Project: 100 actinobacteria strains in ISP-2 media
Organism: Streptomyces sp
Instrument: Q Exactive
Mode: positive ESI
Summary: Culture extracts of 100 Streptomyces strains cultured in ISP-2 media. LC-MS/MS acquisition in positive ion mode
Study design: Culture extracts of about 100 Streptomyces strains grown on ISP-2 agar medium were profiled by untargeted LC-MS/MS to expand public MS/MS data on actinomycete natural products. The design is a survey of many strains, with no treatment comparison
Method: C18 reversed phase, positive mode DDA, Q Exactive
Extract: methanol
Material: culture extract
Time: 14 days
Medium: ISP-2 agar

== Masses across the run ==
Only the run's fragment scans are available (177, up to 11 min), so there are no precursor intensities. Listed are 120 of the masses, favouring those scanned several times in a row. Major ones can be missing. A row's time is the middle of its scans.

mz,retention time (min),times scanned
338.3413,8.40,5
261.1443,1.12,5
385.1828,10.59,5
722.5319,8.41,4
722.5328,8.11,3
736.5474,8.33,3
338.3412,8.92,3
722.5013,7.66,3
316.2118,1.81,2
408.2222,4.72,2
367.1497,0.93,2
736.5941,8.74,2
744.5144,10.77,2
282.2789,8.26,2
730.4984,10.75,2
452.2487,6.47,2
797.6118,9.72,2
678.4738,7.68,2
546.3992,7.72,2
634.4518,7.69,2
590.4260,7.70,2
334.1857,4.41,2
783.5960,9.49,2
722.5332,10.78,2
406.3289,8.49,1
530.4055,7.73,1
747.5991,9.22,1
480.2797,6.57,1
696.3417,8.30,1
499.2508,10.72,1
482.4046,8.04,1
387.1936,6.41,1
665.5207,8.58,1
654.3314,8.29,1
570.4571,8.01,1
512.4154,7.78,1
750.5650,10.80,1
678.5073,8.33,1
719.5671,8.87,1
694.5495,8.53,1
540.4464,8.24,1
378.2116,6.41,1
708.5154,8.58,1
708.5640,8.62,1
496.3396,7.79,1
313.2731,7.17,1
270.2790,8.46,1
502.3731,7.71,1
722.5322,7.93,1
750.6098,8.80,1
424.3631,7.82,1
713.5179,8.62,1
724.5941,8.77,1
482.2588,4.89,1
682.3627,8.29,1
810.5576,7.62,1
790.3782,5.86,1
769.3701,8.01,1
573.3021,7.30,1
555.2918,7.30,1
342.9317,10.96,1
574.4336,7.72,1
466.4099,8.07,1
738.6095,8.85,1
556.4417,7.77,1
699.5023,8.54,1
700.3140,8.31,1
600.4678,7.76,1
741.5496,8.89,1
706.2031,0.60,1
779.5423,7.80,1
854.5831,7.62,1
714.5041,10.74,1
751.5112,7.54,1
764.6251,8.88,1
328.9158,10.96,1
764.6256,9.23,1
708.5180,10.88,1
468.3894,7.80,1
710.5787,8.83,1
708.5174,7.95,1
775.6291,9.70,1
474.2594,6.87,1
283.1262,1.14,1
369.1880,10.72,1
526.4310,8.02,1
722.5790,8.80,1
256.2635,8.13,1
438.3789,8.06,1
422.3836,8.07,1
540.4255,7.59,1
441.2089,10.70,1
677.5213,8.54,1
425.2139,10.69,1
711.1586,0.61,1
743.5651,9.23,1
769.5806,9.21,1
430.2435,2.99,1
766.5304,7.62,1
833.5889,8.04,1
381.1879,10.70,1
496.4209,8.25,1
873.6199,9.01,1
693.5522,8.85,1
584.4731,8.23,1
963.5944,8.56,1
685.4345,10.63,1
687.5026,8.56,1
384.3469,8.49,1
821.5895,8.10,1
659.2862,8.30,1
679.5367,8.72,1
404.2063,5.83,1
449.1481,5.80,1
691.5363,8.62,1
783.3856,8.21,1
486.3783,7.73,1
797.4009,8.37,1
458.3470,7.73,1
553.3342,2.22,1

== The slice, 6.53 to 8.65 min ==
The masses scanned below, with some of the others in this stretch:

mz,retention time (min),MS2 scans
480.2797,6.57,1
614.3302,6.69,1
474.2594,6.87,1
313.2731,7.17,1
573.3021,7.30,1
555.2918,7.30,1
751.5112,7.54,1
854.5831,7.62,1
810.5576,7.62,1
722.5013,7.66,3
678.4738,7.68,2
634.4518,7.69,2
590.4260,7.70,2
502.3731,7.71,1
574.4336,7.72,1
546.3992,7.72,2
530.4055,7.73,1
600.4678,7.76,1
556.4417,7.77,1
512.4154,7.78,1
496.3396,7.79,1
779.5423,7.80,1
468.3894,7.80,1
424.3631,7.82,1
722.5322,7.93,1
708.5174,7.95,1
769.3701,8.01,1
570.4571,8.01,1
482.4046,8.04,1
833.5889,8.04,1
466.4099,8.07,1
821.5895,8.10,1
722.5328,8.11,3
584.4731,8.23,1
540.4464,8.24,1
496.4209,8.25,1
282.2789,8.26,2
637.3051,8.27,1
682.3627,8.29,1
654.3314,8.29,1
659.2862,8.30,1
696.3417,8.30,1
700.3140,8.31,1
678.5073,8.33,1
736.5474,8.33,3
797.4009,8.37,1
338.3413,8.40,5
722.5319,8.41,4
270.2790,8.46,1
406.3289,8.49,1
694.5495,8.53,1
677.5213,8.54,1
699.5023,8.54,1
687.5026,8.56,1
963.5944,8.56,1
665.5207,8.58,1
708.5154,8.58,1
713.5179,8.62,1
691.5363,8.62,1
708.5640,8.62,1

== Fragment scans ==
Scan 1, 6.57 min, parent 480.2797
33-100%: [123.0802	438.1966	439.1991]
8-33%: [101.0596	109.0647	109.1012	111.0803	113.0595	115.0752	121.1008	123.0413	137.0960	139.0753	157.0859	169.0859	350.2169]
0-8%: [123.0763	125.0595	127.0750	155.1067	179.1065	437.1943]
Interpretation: Low-mass fragments fit 155.1067 C9H15O2+, 121.1008 C9H13+, 109.1012 C8H13+. No formula scored well. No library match.

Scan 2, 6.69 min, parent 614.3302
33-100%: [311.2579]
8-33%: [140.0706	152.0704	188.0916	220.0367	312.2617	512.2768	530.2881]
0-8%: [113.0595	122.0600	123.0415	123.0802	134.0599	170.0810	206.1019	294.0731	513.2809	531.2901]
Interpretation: Ion C27H53NO12P+, likely [M+H]+ of C27H52NO12P; structure open. Confidence 0.89. Likely class: Glycerophospholipids.
Possible structures for C27H52NO12P [M+H]+ (probability):
CCCCCCC=CCCCCCCCC(=O)OCC(O)COP(=O)(O)OCCNCC1(O)OCC(O)C(O)C1O (in silico) (0.13)
CCCCCCC=CCCCCCCCC(=O)OC(CO)COP(=O)(O)OCCNCC1(O)OCC(O)C(O)C1O (in silico) (0.06)
not listed (0.81)
Fragment ions:
m/z 122.0600 C7H8NO+
m/z 140.0706 C7H10NO2+
m/z 152.0704 C8H10NO2+
m/z 188.0916 C8H14NO4+
m/z 220.0367 C7H11NO5P+
m/z 294.0731 C10H17NO7P+
m/z 311.2579 C19H35O3+
m/z 512.2768 C26H43NO7P+
m/z 530.2881 C26H45NO8P+

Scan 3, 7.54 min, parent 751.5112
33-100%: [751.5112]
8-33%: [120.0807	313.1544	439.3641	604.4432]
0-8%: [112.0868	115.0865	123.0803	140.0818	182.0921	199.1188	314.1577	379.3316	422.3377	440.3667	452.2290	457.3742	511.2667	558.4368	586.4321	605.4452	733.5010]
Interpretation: Low-mass fragments fit 140.0818 C6H10N3O+, 120.0807 C8H10N+, 115.0865 C5H11N2O+, 112.0868 C5H10N3+. Often a marker: 120.0807 (phenylalanine immonium); isomers are possible. Tentative formulas, best first: C42H67N6O6+ 0.09. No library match.

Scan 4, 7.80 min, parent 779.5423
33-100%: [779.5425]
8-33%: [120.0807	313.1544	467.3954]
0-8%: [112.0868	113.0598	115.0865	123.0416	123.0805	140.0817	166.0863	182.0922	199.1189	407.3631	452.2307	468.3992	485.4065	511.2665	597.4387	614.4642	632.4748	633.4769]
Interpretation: Low-mass fragments fit 140.0817 C6H10N3O+, 120.0807 C8H10N+, 115.0865 C5H11N2O+, 113.0598 C6H9O2+, 112.0868 C5H10N3+. Often a marker: 120.0807 (phenylalanine immonium); isomers are possible. No formula scored well. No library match.

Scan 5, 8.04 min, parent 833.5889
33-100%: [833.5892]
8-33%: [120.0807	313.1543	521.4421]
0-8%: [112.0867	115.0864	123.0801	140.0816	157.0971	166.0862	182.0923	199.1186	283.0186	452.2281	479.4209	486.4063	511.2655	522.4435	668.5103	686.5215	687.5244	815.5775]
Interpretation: Mass differences fit H2O to 815.5775. Low-mass fragments fit 140.0816 C6H10N3O+, 120.0807 C8H10N+, 115.0864 C5H11N2O+, 112.0867 C5H10N3+. Often a marker: 120.0807 (phenylalanine immonium); isomers are possible. No formula scored well. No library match.

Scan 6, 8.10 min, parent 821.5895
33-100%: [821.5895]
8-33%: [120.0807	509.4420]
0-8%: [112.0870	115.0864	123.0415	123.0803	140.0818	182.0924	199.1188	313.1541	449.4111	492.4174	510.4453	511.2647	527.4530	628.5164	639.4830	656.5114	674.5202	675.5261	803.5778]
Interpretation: Low-mass fragments fit 140.0818 C6H10N3O+, 120.0807 C8H10N+, 115.0864 C5H11N2O+. Often a marker: 120.0807 (phenylalanine immonium); isomers are possible. No formula scored well. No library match.

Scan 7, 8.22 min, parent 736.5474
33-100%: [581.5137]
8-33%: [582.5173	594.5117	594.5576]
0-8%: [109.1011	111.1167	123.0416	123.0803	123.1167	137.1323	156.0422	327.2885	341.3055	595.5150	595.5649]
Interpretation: Tentatively the lipid PE 34:0;O (C39H78NO9P, [M+H]+). Confidence 0.56.
Fragment ions:
m/z 109.1011 C8H13+
m/z 123.1167 C9H15+
m/z 327.2885 C20H39O3+
m/z 341.3055 C21H41O3+
m/z 581.5137 C36H69O5+ (loss of C3H10NO4P)
m/z 594.5117 C36H68NO5+
m/z 595.5649 C38H75O4+ (loss of CH4NO5P)

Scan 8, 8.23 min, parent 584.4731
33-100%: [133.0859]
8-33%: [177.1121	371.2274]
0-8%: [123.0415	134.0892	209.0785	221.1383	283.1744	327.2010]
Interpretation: Tentative composition C30H66NO9+. Confidence 0.66. Likely class: Organooxygen compounds.
Possible structures for C30H62O9 [M+NH4]+ (probability):
CCCCCCCCCCCCCCOCCOCCOCCOCCOCCOCCOCCOCCO (0.47)
not listed (0.53)
Fragment ions:
m/z 133.0859 C6H13O3+
m/z 177.1121 C8H17O4+
m/z 327.2010 C14H31O8+
m/z 371.2274 C16H35O9+

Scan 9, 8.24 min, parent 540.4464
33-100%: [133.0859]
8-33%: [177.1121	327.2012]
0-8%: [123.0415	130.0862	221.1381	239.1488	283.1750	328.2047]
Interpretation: [M+NH4]+ of C28H58O8; a weak lead is CCCCCCCCCCCCCCOCCOCCOCCOCCOCCOCCOCCO or something close to it. Confidence 0.51. Likely class: Organooxygen compounds.
Fragment ions:
m/z 239.1488 C10H23O6+
m/z 283.1750 C12H27O7+
m/z 327.2012 C14H31O8+

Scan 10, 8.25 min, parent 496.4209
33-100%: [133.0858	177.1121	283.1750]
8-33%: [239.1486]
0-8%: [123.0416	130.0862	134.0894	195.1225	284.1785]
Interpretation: [M+NH4]+ of C26H54O7; a weak lead is 3,6,9,12,15,18-Hexaoxadotriacontan-1-ol, CCCCCCCCCCCCCCOCCOCCOCCOCCOCCOCCO or something close to it. Confidence 0.50.
Possible structures for C26H54O7 [M+NH4]+ (probability):
3,6,9,12,15,18-Hexaoxadotriacontan-1-ol, CCCCCCCCCCCCCCOCCOCCOCCOCCOCCOCCO (0.43)
CCCCCCCCCCCCC(C)OCCOCCOCCOCCOCCOCCO (in silico) (0.07)
not listed (0.50)
Fragment ions:
m/z 195.1225 C8H19O5+
m/z 239.1486 C10H23O6+
m/z 283.1750 C12H27O7+

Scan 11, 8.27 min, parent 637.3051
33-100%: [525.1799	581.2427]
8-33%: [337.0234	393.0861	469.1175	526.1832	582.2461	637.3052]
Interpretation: Tentative composition C33H51O8P2+. Confidence 0.58.
Possible structures for C33H50O8P2 [M+H]+ (probability):
CC(C)(C)c1ccc(OP2(=O)OCC3(CO2)COP(=O)(Oc2ccc(C(C)(C)C)cc2C(C)(C)C)OC3)c(C(C)(C)C)c1 (0.47)
not listed (0.53)
Fragment ions:
m/z 337.0234 C11H15O8P2+
m/z 393.0861 C15H23O8P2+
m/z 469.1175 C21H27O8P2+ (loss of C12H24)
m/z 525.1799 C25H35O8P2+ (loss of C8H16)
m/z 581.2427 C29H43O8P2+ (loss of C4H8)
m/z 637.3052 C33H51O8P2+ (precursor)

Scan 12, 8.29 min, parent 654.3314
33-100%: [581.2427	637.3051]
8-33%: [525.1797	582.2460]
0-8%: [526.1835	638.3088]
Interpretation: Tentative composition C33H54NO8P2+. This spectrum alone may not be enough to confirm it. Confidence 0.63.
Possible structures for C33H50O8P2 [M+NH4]+ (probability):
CC(C)(C)c1ccc(OP2(=O)OCC3(CO2)COP(=O)(Oc2ccc(C(C)(C)C)cc2C(C)(C)C)OC3)c(C(C)(C)C)c1 (0.30)
not listed (0.70)
Fragment ions:
m/z 525.1797 C25H35O8P2+ (loss of C8H19N)
m/z 581.2427 C29H43O8P2+ (loss of C4H11N)
m/z 637.3051 C33H51O8P2+ (loss of NH3)

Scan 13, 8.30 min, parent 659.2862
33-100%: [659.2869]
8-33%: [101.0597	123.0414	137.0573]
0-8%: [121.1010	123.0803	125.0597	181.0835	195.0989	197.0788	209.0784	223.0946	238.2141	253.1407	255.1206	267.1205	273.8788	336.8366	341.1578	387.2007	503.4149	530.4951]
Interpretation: Low-mass fragments fit 121.1010 C9H13+. No formula scored well. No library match.

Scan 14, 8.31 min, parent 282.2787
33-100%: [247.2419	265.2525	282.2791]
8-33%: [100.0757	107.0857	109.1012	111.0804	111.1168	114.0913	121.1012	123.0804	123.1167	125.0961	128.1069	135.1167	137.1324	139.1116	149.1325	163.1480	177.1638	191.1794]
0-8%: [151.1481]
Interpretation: Tentatively the lipid FA 18:1 amide (C18H35NO, [M+H]+). Confidence 0.59.
Fragment ions:
m/z 100.0757 C5H10NO+ (loss of C13H26)
m/z 107.0857 C8H11+
m/z 109.1012 C8H13+ (loss of C10H23NO)
m/z 111.0804 C7H11O+ (loss of C11H25N)
m/z 111.1168 C8H15+ (loss of C10H21NO)
m/z 114.0913 C6H12NO+ (loss of C12H24)
m/z 121.1012 C9H13+
m/z 123.1167 C9H15+ (loss of C9H21NO)
m/z 125.0961 C8H13O+ (loss of C10H23N)
m/z 128.1069 C7H14NO+ (loss of C11H22)
m/z 135.1167 C10H15+
m/z 137.1324 C10H17+ (loss of C8H19NO)
m/z 139.1116 C9H15O+ (loss of C9H21N)
m/z 149.1325 C11H17+
m/z 151.1481 C11H19+ (loss of C7H17NO)
m/z 247.2419 C18H31+ (loss of H2O + NH3)
m/z 265.2525 C18H33O+ (loss of NH3)
m/z 282.2791 C18H36NO+ (precursor)

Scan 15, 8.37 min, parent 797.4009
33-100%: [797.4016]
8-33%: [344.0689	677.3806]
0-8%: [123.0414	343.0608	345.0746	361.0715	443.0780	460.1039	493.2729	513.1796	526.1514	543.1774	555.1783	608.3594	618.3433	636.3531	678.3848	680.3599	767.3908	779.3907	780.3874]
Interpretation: Mass differences fit H2O to 779.3907, CH2O to 767.3908. No formula scored well. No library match.

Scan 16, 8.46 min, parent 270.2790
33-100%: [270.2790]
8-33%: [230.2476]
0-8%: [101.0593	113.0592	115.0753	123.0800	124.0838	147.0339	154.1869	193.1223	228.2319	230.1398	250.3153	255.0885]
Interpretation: Tentative composition C17H36NO+.

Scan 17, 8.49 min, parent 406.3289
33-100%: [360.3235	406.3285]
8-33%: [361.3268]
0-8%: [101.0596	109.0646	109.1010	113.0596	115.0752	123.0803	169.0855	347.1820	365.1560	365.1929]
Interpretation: Ion C23H45NNaO3+, likely [M+Na]+ of C23H45NO3; structure open. This ion alone may not settle the call. Confidence 0.89.
Fragment ions:
m/z 113.0596 C6H9O2+
m/z 115.0752 C6H11O2+
m/z 360.3235 C22H43NNaO+ (loss of CH2O2)
m/z 406.3285 C23H45NNaO3+ (precursor)

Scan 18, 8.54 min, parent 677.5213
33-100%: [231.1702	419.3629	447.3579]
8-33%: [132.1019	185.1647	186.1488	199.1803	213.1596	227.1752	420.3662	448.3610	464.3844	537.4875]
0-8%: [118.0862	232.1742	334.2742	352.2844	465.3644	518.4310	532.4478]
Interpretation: Low-mass fragments fit 118.0862 C5H12NO2+. Tentative formulas, best first: C36H74N2O7P+ 0.20; C38H69N4O6+ 0.10. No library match.

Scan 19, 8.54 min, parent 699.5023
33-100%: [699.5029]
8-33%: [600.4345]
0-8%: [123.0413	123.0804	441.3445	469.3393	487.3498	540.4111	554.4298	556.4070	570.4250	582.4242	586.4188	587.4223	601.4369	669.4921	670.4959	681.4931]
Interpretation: Tentative composition C38H68N4NaO6+. Confidence 0.51.
Fragment ions:
m/z 556.4070 C31H55N3NaO4+ (loss of C7H13NO2)
m/z 669.4921 C37H66N4NaO5+ (loss of CH2O)
m/z 681.4931 C38H66N4NaO5+ (loss of H2O)
m/z 699.5029 C38H68N4NaO6+ (precursor)

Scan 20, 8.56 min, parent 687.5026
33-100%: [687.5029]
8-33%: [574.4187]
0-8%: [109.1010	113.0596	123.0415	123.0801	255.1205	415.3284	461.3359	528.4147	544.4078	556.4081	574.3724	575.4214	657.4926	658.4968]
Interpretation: Ion C37H68N4NaO6+, likely [M+Na]+ of C37H68N4O6; structure open. This ion alone may not settle the call. Confidence 0.75.
Fragment ions:
m/z 113.0596 C6H9O2+
m/z 544.4078 C30H55N3NaO4+ (loss of C7H13NO2)
m/z 556.4081 C31H55N3NaO4+ (loss of C6H13NO2)
m/z 657.4926 C36H66N4NaO5+ (loss of CH2O)
m/z 687.5029 C37H68N4NaO6+ (precursor)

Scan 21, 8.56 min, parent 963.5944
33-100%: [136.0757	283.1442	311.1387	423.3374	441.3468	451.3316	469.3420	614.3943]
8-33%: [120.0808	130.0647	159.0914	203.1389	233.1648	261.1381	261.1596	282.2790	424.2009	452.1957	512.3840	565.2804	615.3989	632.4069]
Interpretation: Low-mass fragments fit 159.0914 C10H11N2+, 130.0647 C9H8N+, 120.0808 C8H10N+. Often a marker: 159.0914 (tryptophan immonium); isomers are possible. No formula scored well. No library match.

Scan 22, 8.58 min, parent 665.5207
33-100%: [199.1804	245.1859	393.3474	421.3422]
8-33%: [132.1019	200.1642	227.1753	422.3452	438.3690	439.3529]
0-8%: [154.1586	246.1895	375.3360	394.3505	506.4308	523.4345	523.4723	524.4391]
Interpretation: Elutes with scan 20, and the two masses fit one molecule, C37H68N4O6, as [M+Na]+ there and [M+H]+ here. So this ion is probably C37H69N4O6+.
Fragment ions:
m/z 132.1019 C6H14NO2+
m/z 199.1804 C11H23N2O+
m/z 200.1642 C11H22NO2+
m/z 227.1753 C12H23N2O2+
m/z 245.1859 C12H25N2O3+
m/z 375.3360 C24H43N2O+
m/z 393.3474 C24H45N2O2+
m/z 421.3422 C25H45N2O3+
m/z 438.3690 C25H48N3O3+
m/z 439.3529 C25H47N2O4+
m/z 506.4308 C30H56N3O3+ (loss of C7H13NO3)

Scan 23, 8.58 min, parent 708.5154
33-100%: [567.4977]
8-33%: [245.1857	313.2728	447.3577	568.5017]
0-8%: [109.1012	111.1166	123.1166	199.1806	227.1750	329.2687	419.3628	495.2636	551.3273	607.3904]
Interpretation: Tentative composition C37H75NO9P+. A better scan would help confirm this. Confidence 0.68.
Fragment ions:
m/z 313.2728 C19H37O3+
m/z 419.3628 C24H52O3P+
m/z 447.3577 C25H52O4P+
m/z 567.4977 C35H67O5+ (loss of C2H8NO4P)

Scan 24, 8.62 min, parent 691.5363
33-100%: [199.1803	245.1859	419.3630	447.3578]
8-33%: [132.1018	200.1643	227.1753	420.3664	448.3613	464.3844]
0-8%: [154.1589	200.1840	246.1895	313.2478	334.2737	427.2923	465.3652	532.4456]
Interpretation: Tentative composition C39H71N4O6+. Confidence 0.54.
Fragment ions:
m/z 132.1018 C6H14NO2+
m/z 154.1589 C10H20N+
m/z 199.1803 C11H23N2O+
m/z 200.1643 C11H22NO2+
m/z 227.1753 C12H23N2O2+
m/z 245.1859 C12H25N2O3+
m/z 334.2737 C21H36NO2+
m/z 419.3630 C26H47N2O2+
m/z 447.3578 C27H47N2O3+
m/z 464.3844 C27H50N3O3+
m/z 465.3652 C22H49N4O6+
m/z 532.4456 C32H58N3O3+ (loss of C7H13NO3)

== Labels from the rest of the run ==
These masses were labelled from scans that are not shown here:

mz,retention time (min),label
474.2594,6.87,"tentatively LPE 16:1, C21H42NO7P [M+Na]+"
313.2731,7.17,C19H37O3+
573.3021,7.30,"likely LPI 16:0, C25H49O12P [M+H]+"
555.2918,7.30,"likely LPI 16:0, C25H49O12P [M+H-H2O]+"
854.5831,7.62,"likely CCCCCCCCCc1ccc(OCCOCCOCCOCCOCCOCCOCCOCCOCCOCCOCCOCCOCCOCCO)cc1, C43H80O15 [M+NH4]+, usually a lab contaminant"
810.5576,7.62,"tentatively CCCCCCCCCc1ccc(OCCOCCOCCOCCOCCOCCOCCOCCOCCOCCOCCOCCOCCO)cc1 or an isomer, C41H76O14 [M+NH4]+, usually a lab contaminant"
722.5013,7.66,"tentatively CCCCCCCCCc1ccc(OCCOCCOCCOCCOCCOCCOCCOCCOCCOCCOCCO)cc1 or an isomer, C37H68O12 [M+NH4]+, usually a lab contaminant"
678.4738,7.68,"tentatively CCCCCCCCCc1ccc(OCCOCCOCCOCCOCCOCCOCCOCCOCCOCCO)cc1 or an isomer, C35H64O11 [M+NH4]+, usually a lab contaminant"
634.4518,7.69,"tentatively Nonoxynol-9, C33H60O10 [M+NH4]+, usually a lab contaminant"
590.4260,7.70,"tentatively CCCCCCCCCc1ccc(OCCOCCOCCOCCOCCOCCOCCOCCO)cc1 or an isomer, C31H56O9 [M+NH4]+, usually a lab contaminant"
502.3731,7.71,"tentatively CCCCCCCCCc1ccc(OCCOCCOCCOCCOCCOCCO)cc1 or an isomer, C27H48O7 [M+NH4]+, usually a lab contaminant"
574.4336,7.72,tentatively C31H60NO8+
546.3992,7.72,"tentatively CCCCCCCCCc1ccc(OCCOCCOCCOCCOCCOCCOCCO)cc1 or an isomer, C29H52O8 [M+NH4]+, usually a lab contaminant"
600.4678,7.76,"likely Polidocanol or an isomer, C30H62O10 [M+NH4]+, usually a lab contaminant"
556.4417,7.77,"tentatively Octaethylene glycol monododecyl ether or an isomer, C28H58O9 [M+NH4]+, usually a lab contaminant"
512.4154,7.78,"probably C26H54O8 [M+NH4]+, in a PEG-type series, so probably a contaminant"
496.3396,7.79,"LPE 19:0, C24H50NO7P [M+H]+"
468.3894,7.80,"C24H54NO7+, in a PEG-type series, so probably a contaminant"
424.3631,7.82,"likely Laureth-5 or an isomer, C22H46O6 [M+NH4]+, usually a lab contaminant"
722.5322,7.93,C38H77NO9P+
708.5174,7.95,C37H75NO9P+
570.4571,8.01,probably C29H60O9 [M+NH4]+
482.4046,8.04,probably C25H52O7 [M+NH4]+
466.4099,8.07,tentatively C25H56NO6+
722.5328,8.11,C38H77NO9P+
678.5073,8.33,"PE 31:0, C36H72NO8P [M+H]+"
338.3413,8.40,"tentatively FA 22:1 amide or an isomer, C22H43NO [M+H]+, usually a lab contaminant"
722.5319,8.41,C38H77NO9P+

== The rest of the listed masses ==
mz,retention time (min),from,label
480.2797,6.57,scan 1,unassigned
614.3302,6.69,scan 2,probably C27H52NO12P [M+H]+
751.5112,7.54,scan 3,unassigned
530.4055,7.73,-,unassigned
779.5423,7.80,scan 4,unassigned
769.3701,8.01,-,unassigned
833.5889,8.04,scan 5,unassigned
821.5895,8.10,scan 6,unassigned
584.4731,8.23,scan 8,tentatively C30H66NO9+
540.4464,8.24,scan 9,"tentatively CCCCCCCCCCCCCCOCCOCCOCCOCCOCCOCCOCCO or an isomer, C28H58O8 [M+NH4]+, usually a lab contaminant"
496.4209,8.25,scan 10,"tentatively 3,6,9,12,15,18-Hexaoxadotriacontan-1-ol or an isomer, C26H54O7 [M+NH4]+, usually a lab contaminant"
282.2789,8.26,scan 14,"tentatively FA 18:1 amide, C18H35NO [M+H]+, usually a lab contaminant"
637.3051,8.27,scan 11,tentatively C33H51O8P2+
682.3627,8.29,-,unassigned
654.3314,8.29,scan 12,tentatively C33H54NO8P2+
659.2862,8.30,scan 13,unassigned
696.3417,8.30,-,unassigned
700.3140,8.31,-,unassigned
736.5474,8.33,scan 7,"tentatively PE 34:0;O, C39H78NO9P [M+H]+"
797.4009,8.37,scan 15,unassigned
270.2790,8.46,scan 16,tentatively C17H36NO+
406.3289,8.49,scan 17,probably C23H45NO3 [M+Na]+
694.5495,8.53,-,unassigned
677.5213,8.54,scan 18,unassigned
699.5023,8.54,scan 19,tentatively C38H68N4NaO6+
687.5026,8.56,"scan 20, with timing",probably [M+Na]+ of the molecule that gives 665.5207 (C37H68N4O6)
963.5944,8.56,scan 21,unassigned
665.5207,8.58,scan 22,probably C37H68N4O6 [M+H]+
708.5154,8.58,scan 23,tentatively C37H75NO9P+
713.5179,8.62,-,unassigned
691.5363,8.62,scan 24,tentatively C39H71N4O6+
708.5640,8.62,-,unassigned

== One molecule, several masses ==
- At 8.58 min, 2 masses probably come from one molecule, C37H68N4O6: 665.5207 [M+H]+ and 687.5026 [M+Na]+.